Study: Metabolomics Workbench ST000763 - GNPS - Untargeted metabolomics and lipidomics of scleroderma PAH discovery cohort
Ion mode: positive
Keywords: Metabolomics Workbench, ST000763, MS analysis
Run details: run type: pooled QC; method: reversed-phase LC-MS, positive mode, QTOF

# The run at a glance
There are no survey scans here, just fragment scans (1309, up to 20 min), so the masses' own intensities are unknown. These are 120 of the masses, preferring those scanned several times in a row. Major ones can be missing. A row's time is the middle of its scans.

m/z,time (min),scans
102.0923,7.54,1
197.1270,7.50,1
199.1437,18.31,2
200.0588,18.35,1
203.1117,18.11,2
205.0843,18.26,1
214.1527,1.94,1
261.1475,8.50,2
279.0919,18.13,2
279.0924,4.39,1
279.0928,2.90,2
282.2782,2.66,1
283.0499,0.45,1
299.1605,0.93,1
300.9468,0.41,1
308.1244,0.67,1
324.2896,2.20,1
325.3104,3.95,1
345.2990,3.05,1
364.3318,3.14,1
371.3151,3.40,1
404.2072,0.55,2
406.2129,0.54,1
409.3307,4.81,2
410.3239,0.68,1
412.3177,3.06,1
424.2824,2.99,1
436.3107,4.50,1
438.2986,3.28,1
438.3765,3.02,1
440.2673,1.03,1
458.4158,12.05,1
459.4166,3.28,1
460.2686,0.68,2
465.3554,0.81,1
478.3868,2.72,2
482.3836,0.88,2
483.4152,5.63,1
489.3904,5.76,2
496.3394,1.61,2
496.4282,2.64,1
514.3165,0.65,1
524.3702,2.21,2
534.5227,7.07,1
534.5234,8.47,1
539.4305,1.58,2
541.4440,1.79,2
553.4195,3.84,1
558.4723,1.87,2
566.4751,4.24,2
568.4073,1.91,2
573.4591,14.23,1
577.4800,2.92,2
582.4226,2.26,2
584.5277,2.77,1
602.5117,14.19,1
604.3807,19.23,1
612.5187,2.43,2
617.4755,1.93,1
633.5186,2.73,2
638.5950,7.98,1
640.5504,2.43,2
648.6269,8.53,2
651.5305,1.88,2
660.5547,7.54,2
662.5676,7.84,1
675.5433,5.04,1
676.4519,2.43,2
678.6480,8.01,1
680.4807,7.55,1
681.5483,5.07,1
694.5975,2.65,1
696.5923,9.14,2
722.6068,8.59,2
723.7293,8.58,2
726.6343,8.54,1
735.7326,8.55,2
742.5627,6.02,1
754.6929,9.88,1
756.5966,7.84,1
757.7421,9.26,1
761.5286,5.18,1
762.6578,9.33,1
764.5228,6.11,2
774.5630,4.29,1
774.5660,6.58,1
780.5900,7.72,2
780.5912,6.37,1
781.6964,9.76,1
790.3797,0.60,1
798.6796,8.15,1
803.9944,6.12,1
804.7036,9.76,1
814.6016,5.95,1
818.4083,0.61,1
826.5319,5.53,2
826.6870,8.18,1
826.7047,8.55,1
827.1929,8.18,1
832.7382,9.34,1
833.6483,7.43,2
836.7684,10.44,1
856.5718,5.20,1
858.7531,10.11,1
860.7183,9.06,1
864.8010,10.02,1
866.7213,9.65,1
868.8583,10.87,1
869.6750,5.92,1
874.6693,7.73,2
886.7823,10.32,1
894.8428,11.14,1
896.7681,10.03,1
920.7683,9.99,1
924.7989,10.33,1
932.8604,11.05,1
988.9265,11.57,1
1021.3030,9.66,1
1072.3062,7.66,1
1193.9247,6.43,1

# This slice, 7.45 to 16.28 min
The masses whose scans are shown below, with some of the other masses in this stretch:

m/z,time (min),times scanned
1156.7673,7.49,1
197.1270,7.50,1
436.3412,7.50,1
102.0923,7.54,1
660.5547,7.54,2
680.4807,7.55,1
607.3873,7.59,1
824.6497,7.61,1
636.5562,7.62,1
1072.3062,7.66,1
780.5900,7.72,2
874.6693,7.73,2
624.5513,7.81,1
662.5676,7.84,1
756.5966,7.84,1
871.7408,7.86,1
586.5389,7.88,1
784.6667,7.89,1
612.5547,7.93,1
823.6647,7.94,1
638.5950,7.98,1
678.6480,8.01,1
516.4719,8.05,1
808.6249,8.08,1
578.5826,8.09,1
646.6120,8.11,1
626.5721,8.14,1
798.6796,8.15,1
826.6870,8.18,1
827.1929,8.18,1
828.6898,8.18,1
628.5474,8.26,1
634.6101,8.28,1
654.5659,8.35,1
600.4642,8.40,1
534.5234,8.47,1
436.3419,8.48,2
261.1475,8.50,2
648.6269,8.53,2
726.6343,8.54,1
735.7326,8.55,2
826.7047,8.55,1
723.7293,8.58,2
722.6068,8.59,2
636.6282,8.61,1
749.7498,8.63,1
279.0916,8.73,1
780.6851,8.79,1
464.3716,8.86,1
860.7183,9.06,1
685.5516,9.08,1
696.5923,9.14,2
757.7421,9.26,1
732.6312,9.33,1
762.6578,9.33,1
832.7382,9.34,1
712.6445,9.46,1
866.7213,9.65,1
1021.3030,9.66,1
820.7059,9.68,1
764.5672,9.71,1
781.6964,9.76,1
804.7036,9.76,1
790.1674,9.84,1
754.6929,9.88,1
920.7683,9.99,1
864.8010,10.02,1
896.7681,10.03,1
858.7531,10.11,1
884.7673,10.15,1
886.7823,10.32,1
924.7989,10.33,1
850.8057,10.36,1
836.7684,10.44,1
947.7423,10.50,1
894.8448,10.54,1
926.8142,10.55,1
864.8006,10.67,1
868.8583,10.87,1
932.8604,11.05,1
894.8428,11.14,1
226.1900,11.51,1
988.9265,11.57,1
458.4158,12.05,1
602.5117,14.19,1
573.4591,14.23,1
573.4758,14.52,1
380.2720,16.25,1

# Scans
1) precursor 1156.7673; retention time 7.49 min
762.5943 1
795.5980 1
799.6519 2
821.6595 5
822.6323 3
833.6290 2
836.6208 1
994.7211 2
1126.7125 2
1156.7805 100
Tentative composition C60H111NNaO18+.
Peak formulas, by exact mass:
- 822.6323 = C44H88NO12+
- 833.6290 = C44H90NaO12+
- 1156.7805 = precursor
Chance of each structure for C60H111NO18 [M+Na]+:
- 10% CCCCCCCCC=CCCCCCCCCCCCCCC(=O)NC(COC1OC(CO)C(OC2OC(CO)C(OC3OC(CO)C(O)C(O)C3O)C(O)C2O)C(O)C1O)C(O)C=CCCCCCCCCCCCCC
- 90% none of these

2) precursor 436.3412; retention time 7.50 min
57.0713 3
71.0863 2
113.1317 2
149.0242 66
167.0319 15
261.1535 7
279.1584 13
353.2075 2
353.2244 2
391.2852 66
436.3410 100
Likely formula C26H42O4 ([M+NH4]+, ion C26H46NO4+). Class: Benzene and substituted derivatives.
Peak formulas, by exact mass:
- 149.0242 = C8H5O3+
- 279.1584 = C16H23O4+
- 391.2852 = C24H39O4+
- 436.3410 = precursor

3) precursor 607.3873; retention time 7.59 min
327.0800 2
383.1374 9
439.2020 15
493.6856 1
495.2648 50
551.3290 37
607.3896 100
Likely formula C38H55O4P ([M+H]+, ion C38H56O4P+). Class: Organic phosphoric acids and derivatives.
Peak formulas, by exact mass:
- 439.2020 = C26H32O4P+
- 495.2648 = C30H40O4P+
- 551.3290 = C34H48O4P+
- 607.3896 = precursor
Chance of each structure for C38H55O4P [M+H]+:
- 16% CC(C)(C)c1ccc(OP(=O)(Oc2ccc(C(C)(C)C)cc2C(C)(C)C)Oc2ccc(C(C)(C)C)cc2C(C)(C)C)cc1 (in silico)
- 4% (2-tert-butylphenyl) bis(2,4-ditert-butylphenyl) phosphate, CC(C)(C)c1ccc(OP(=O)(Oc2ccccc2C(C)(C)C)Oc2ccc(C(C)(C)C)cc2C(C)(C)C)c(C(C)(C)C)c1
- 80% none of these

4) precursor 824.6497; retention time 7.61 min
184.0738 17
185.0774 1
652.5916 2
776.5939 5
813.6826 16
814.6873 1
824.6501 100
Level 3: PC O-40:4 | C48H90NO7P | [M+H]+. Sum composition; the individual chains are not resolved.
Peak formulas, by exact mass:
- 184.0738 = C5H15NO4P+
- 776.5939 = C46H83NO6P+
- 824.6501 = precursor

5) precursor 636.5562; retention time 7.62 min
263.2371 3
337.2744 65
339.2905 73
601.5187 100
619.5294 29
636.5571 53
The fragments point to diacylglycerol: DG 18:1_18:2, C39H70O5, [M+NH4]+. Chain lengths come from the fragments; sn-positions and double-bond positions are open.
Peak formulas, by exact mass:
- 337.2744 = C21H37O3+
- 339.2905 = C21H39O3+
- 601.5187 = C39H69O4+
- 619.5294 = C39H71O5+
- 636.5571 = precursor

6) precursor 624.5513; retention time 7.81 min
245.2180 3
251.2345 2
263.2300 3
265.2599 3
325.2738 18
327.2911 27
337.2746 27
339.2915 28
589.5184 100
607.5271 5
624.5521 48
DG 35:2, C38H70O5, [M+NH4]+; diacylglycerol by its class-specific fragments. Only the total of carbons and double bonds is known.
Peak formulas, by exact mass:
- 325.2738 = C20H37O3+
- 327.2911 = C20H39O3+
- 337.2746 = C21H37O3+
- 339.2915 = C21H39O3+
- 589.5184 = C38H69O4+
- 607.5271 = C38H71O5+
- 624.5521 = precursor

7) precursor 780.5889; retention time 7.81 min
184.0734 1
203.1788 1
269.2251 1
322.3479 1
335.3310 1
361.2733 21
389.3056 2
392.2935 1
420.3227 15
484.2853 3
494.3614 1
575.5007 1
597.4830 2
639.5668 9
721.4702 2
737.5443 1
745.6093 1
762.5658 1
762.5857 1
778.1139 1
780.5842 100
[M+H]+ of C45H82NO7P. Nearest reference: PE O-40:5; the fit is partial. (ether phosphatidylethanolamine).
Peak formulas, by exact mass:
- 184.0734 = C5H15NO4P+
- 203.1788 = C15H23+
- 269.2251 = C20H29+
- 322.3479 = C22H44N+
- 335.3310 = C23H43O+
- 361.2733 = C23H37O3+
- 420.3227 = C22H47NO4P+
- 484.2853 = C25H43NO6P+
- 494.3614 = C25H53NO6P+
- 780.5842 = precursor

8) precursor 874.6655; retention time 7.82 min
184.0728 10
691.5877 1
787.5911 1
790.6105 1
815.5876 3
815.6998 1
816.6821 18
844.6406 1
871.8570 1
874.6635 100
[M+H]+ of PC O-44:7, C52H92NO7P (rule-based lipid annotation).
Peak formulas, by exact mass:
- 184.0728 = C5H15NO4P+
- 874.6635 = precursor

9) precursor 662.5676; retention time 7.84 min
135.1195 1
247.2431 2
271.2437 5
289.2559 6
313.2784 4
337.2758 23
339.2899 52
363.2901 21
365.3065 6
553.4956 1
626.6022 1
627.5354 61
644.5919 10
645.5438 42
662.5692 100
DG 38:4, C41H72O5, [M+NH4]+; diacylglycerol by its class-specific fragments. Sum composition; the individual chains are not resolved.
Peak formulas, by exact mass:
- 271.2437 = C20H31+
- 337.2758 = C21H37O3+
- 339.2899 = C21H39O3+
- 363.2901 = C23H39O3+
- 365.3065 = C23H41O3+
- 627.5354 = C41H71O4+
- 645.5438 = C41H73O5+
- 662.5692 = precursor

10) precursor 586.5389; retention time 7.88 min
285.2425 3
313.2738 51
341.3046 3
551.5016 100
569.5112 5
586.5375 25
The fragments point to diacylglycerol: DG 16:0_16:0, C35H68O5, [M+NH4]+. The spectrum gives chain length, not branching or attachment site.
Peak formulas, by exact mass:
- 313.2738 = C19H37O3+
- 551.5016 = C35H67O4+
- 569.5112 = C35H69O5+
- 586.5375 = precursor

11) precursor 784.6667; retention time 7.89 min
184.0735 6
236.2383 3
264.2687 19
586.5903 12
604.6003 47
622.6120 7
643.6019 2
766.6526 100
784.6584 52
Best formula C46H89NO8 as [M+H]+; not identified further.
Peak formulas, by exact mass:
- 264.2687 = C18H34N+
- 586.5903 = C40H76NO+
- 604.6003 = C40H78NO2+
- 622.6120 = C40H80NO3+
- 766.6526 = C46H88NO7+
- 784.6584 = precursor

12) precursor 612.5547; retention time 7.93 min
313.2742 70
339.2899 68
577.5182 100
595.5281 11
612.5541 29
diacylglycerol; DG 16:0_18:1; C37H70O5; [M+NH4]+. Double-bond positions are not determined.
Peak formulas, by exact mass:
- 313.2742 = C19H37O3+
- 339.2899 = C21H39O3+
- 577.5182 = C37H69O4+
- 595.5281 = C37H71O5+
- 612.5541 = precursor

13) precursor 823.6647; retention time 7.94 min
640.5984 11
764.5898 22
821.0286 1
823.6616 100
Likely formula C46H93N2O6P ([M+Na]+, ion C46H93N2NaO6P+). Class: Sphingolipids.
Peak formulas, by exact mass:
- 764.5898 = C43H84NNaO6P+
- 823.6616 = precursor

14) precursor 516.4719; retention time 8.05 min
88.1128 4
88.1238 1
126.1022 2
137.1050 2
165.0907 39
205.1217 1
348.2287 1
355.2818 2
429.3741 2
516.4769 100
Low-mass fragments fit 126.1022 C6H12N3+, 88.1128 C5H14N+.

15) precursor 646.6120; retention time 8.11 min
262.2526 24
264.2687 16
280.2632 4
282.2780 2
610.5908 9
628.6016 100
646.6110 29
The ion is C42H80NO3+. Class: Sphingolipids.
Peak formulas, by exact mass:
- 262.2526 = C18H32N+
- 264.2687 = C18H34N+
- 610.5908 = C42H76NO+
- 628.6016 = C42H78NO2+
- 646.6110 = precursor

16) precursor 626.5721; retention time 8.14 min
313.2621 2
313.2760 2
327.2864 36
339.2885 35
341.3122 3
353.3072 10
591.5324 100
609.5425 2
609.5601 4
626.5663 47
Likely formula C38H72O5 ([M+NH4]+, ion C38H76NO5+). Class: Glycerolipids.
Peak formulas, by exact mass:
- 339.2885 = C21H39O3+
- 353.3072 = C22H41O3+
- 591.5324 = C38H71O4+
- 626.5663 = precursor

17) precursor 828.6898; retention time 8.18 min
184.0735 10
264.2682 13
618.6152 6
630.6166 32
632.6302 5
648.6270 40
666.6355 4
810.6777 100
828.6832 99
C48H94NO9+ fits the precursor's mass; [M+H]+ of C48H93NO9. Structure not assigned.
Peak formulas, by exact mass:
- 264.2682 = C18H34N+
- 618.6152 = C41H80NO2+
- 630.6166 = C42H80NO2+
- 648.6270 = C42H82NO3+
- 810.6777 = C48H92NO8+
- 828.6832 = precursor

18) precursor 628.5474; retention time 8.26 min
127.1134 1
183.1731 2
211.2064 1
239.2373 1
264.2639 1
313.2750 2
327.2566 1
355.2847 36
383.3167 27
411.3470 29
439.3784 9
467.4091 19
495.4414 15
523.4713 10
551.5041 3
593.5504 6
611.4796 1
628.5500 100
triacylglycerol; TG 34:0; C37H70O6; [M+NH4]+.
Peak formulas, by exact mass:
- 313.2750 = C19H37O3+
- 355.2847 = C21H39O4+
- 383.3167 = C23H43O4+
- 411.3470 = C25H47O4+
- 439.3784 = C27H51O4+
- 467.4091 = C29H55O4+
- 495.4414 = C31H59O4+
- 523.4713 = C33H63O4+
- 551.5041 = C35H67O4+
- 628.5500 = precursor

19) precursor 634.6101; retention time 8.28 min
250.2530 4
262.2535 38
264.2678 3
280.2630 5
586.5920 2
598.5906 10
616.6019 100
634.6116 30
Likely formula C41H79NO3 ([M+H]+, ion C41H80NO3+).
Peak formulas, by exact mass:
- 250.2530 = C17H32N+
- 262.2535 = C18H32N+
- 280.2630 = C18H34NO+
- 598.5906 = C41H76NO+
- 616.6019 = C41H78NO2+
- 634.6116 = precursor

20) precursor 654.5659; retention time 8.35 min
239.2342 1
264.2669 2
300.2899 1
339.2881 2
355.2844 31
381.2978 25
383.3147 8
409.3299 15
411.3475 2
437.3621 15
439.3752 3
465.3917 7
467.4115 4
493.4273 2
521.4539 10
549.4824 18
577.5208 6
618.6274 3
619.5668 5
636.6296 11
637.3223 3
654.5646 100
triacylglycerol; TG 36:1; C39H72O6; [M+NH4]+.
Peak formulas, by exact mass:
- 300.2899 = C18H38NO2+
- 339.2881 = C21H39O3+
- 355.2844 = C21H39O4+
- 383.3147 = C23H43O4+
- 409.3299 = C25H45O4+
- 411.3475 = C25H47O4+
- 437.3621 = C27H49O4+
- 465.3917 = C29H53O4+
- 467.4115 = C29H55O4+
- 493.4273 = C31H57O4+
- 521.4539 = C33H61O4+
- 577.5208 = C37H69O4+
- 654.5646 = precursor

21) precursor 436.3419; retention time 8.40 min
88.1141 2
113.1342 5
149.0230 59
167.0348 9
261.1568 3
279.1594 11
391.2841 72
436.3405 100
Likely formula C26H42O4 ([M+NH4]+, ion C26H46NO4+). Class: Benzene and substituted derivatives.
Peak formulas, by exact mass:
- 149.0230 = C8H5O3+
- 167.0348 = C8H7O4+
- 279.1594 = C16H23O4+
- 391.2841 = C24H39O4+
- 436.3405 = precursor

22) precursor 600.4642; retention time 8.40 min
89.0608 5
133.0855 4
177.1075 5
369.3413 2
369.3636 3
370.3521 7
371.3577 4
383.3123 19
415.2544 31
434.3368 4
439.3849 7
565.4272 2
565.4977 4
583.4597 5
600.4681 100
[M+NH4]+ of C30H62O10; a weak lead is Polidocanol, CCCCCCCCCCCCOCCOCCOCCOCCOCCOCCOCCOCCOCCO or something close to it.

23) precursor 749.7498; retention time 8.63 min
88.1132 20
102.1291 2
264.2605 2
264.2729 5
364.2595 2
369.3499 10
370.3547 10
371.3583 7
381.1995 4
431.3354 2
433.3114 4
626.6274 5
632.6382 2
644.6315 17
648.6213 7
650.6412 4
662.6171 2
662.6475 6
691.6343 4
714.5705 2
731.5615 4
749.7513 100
Tentative composition C48H97N2O3+. A better scan would help confirm this.

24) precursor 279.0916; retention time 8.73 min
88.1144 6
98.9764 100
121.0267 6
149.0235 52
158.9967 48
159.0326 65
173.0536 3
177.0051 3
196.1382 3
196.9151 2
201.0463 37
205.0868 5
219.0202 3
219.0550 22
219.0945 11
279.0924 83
The ion is C18H16OP+. Much of the strong signal is not assigned to this ion.

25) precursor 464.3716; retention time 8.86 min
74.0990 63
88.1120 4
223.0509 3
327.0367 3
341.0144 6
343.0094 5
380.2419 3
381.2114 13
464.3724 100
Tentative composition C28H50NO4+. A better scan would help confirm this.

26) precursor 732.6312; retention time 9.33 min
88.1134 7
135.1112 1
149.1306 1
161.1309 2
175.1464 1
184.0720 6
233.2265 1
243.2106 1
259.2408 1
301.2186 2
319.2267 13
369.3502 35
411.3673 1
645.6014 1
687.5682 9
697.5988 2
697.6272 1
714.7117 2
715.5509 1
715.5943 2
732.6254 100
A weak lead: CE 22:5;O, C49H78O3, [M+NH4]+.
Peak formulas, by exact mass:
- 319.2267 = C20H31O3+
- 369.3502 = C27H45+
- 687.5682 = C47H75O3+
- 732.6254 = precursor

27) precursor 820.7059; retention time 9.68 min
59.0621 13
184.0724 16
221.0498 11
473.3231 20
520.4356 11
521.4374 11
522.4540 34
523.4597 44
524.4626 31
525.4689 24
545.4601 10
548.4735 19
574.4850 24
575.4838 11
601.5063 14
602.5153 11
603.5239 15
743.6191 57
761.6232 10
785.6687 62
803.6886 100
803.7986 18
Mass differences fit H2O + NH3 to 785.6687.

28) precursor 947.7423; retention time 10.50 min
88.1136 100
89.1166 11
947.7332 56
The ion is C59H104KO6+. This ion alone may not settle the call.

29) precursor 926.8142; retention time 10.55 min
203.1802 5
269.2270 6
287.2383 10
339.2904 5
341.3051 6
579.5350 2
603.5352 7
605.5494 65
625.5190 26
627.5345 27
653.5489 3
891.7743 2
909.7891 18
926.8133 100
Level 3: TG 56:5 | C59H104O6 | [M+NH4]+.
Peak formulas, by exact mass:
- 203.1802 = C15H23+
- 269.2270 = C20H29+
- 287.2383 = C20H31O+
- 339.2904 = C21H39O3+
- 341.3051 = C21H41O3+
- 603.5352 = C39H71O4+
- 605.5494 = C39H73O4+
- 625.5190 = C41H69O4+
- 627.5345 = C41H71O4+
- 653.5489 = C43H73O4+
- 909.7891 = C59H105O6+
- 926.8133 = precursor

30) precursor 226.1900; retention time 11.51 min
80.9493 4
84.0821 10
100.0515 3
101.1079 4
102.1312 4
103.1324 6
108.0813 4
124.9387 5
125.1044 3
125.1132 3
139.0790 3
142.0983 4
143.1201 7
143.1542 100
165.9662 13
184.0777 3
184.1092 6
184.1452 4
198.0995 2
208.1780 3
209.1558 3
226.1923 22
Low-mass fragments fit 143.1542 C8H19N2+. Candidate ion formulas, none certain: C12H24N3O+, score 0.31.

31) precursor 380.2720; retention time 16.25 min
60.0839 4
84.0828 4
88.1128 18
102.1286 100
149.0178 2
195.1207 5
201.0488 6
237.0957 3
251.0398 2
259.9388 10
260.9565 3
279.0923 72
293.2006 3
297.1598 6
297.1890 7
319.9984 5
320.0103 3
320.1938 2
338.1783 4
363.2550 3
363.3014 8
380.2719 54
Low-mass fragments fit 102.1286 C6H16N+, 88.1128 C5H14N+.

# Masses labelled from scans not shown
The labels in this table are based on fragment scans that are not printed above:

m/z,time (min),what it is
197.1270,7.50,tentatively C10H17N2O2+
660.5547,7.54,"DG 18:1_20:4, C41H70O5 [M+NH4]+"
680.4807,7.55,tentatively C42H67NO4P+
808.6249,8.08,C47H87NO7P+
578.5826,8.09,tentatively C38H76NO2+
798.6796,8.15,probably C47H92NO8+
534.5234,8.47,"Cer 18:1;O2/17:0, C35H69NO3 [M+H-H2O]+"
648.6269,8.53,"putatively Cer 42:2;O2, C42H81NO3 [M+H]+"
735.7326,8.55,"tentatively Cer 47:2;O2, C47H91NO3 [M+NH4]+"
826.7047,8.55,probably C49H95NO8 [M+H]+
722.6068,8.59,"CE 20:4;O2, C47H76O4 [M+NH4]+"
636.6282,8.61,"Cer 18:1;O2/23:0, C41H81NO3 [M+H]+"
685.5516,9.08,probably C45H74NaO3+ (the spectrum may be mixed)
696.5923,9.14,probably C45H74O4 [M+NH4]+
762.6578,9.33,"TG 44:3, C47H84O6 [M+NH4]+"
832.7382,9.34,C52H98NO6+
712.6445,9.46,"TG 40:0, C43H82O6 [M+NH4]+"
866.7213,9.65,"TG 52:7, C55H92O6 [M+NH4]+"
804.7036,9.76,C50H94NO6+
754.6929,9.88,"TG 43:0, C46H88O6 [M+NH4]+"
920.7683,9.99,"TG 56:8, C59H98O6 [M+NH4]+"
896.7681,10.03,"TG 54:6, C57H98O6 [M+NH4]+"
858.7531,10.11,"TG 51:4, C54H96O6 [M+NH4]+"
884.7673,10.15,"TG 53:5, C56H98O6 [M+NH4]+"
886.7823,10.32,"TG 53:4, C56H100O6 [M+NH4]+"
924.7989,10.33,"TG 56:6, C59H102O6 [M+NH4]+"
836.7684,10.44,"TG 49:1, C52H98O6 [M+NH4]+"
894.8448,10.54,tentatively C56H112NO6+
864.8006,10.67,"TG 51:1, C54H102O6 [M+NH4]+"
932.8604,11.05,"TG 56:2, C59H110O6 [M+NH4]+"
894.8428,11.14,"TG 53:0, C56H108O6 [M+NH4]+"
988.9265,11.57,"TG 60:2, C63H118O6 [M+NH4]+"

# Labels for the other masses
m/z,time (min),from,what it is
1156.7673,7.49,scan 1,tentatively C60H111NNaO18+
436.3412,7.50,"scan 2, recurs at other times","probably C26H42O4 [M+NH4]+ (perhaps background, or a peak's tail)"
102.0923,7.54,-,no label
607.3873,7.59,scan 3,probably C38H55O4P [M+H]+
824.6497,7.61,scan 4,"PC O-40:4, C48H90NO7P [M+H]+"
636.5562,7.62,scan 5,"DG 18:1_18:2, C39H70O5 [M+NH4]+"
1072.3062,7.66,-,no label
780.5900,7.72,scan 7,"tentatively PE O-40:5 or an isomer, C45H82NO7P [M+H]+"
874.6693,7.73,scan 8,"PC O-44:7, C52H92NO7P [M+H]+"
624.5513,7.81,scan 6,"DG 35:2, C38H70O5 [M+NH4]+"
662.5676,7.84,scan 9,"DG 38:4, C41H72O5 [M+NH4]+"
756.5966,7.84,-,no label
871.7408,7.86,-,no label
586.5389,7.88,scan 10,"DG 16:0_16:0, C35H68O5 [M+NH4]+"
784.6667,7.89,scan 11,probably C46H89NO8 [M+H]+
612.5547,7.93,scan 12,"DG 16:0_18:1, C37H70O5 [M+NH4]+"
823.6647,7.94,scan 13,probably C46H93N2O6P [M+Na]+
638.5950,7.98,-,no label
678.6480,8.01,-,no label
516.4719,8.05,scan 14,no label
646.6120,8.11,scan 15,C42H80NO3+
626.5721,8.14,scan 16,probably C38H72O5 [M+NH4]+
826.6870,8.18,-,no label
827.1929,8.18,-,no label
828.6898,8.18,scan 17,probably C48H93NO9 [M+H]+
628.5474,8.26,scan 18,"TG 34:0, C37H70O6 [M+NH4]+"
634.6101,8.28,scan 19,probably C41H79NO3 [M+H]+
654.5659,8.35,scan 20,"TG 36:1, C39H72O6 [M+NH4]+"
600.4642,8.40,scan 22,"tentatively Polidocanol or an isomer, C30H62O10 [M+NH4]+, usually a lab contaminant"
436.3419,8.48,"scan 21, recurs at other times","probably C26H42O4 [M+NH4]+ (perhaps background, or a peak's tail)"
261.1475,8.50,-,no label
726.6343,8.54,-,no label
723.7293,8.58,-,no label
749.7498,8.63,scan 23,tentatively C48H97N2O3+
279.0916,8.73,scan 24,probably C18H16OP+ (the spectrum may be mixed)
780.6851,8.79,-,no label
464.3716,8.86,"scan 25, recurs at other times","tentatively C28H50NO4+ (perhaps background, or a peak's tail)"
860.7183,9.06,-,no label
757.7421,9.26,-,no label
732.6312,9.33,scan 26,"tentatively CE 22:5;O, C49H78O3 [M+NH4]+"
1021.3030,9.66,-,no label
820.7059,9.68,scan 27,no label
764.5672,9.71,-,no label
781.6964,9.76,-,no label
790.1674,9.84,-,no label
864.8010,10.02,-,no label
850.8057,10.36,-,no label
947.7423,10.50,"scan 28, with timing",probably [M+K]+ of the molecule that gives 926.8142 (TG 56:5)
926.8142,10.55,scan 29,"TG 56:5, C59H104O6 [M+NH4]+"
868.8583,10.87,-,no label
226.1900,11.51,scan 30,no label
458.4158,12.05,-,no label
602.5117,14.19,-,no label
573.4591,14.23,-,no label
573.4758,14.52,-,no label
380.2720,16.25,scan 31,no label

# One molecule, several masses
- At 10.55 min, 2 masses probably come from one molecule, TG 56:5 (C59H104O6): 926.8142 [M+NH4]+ and 947.7423 [M+K]+.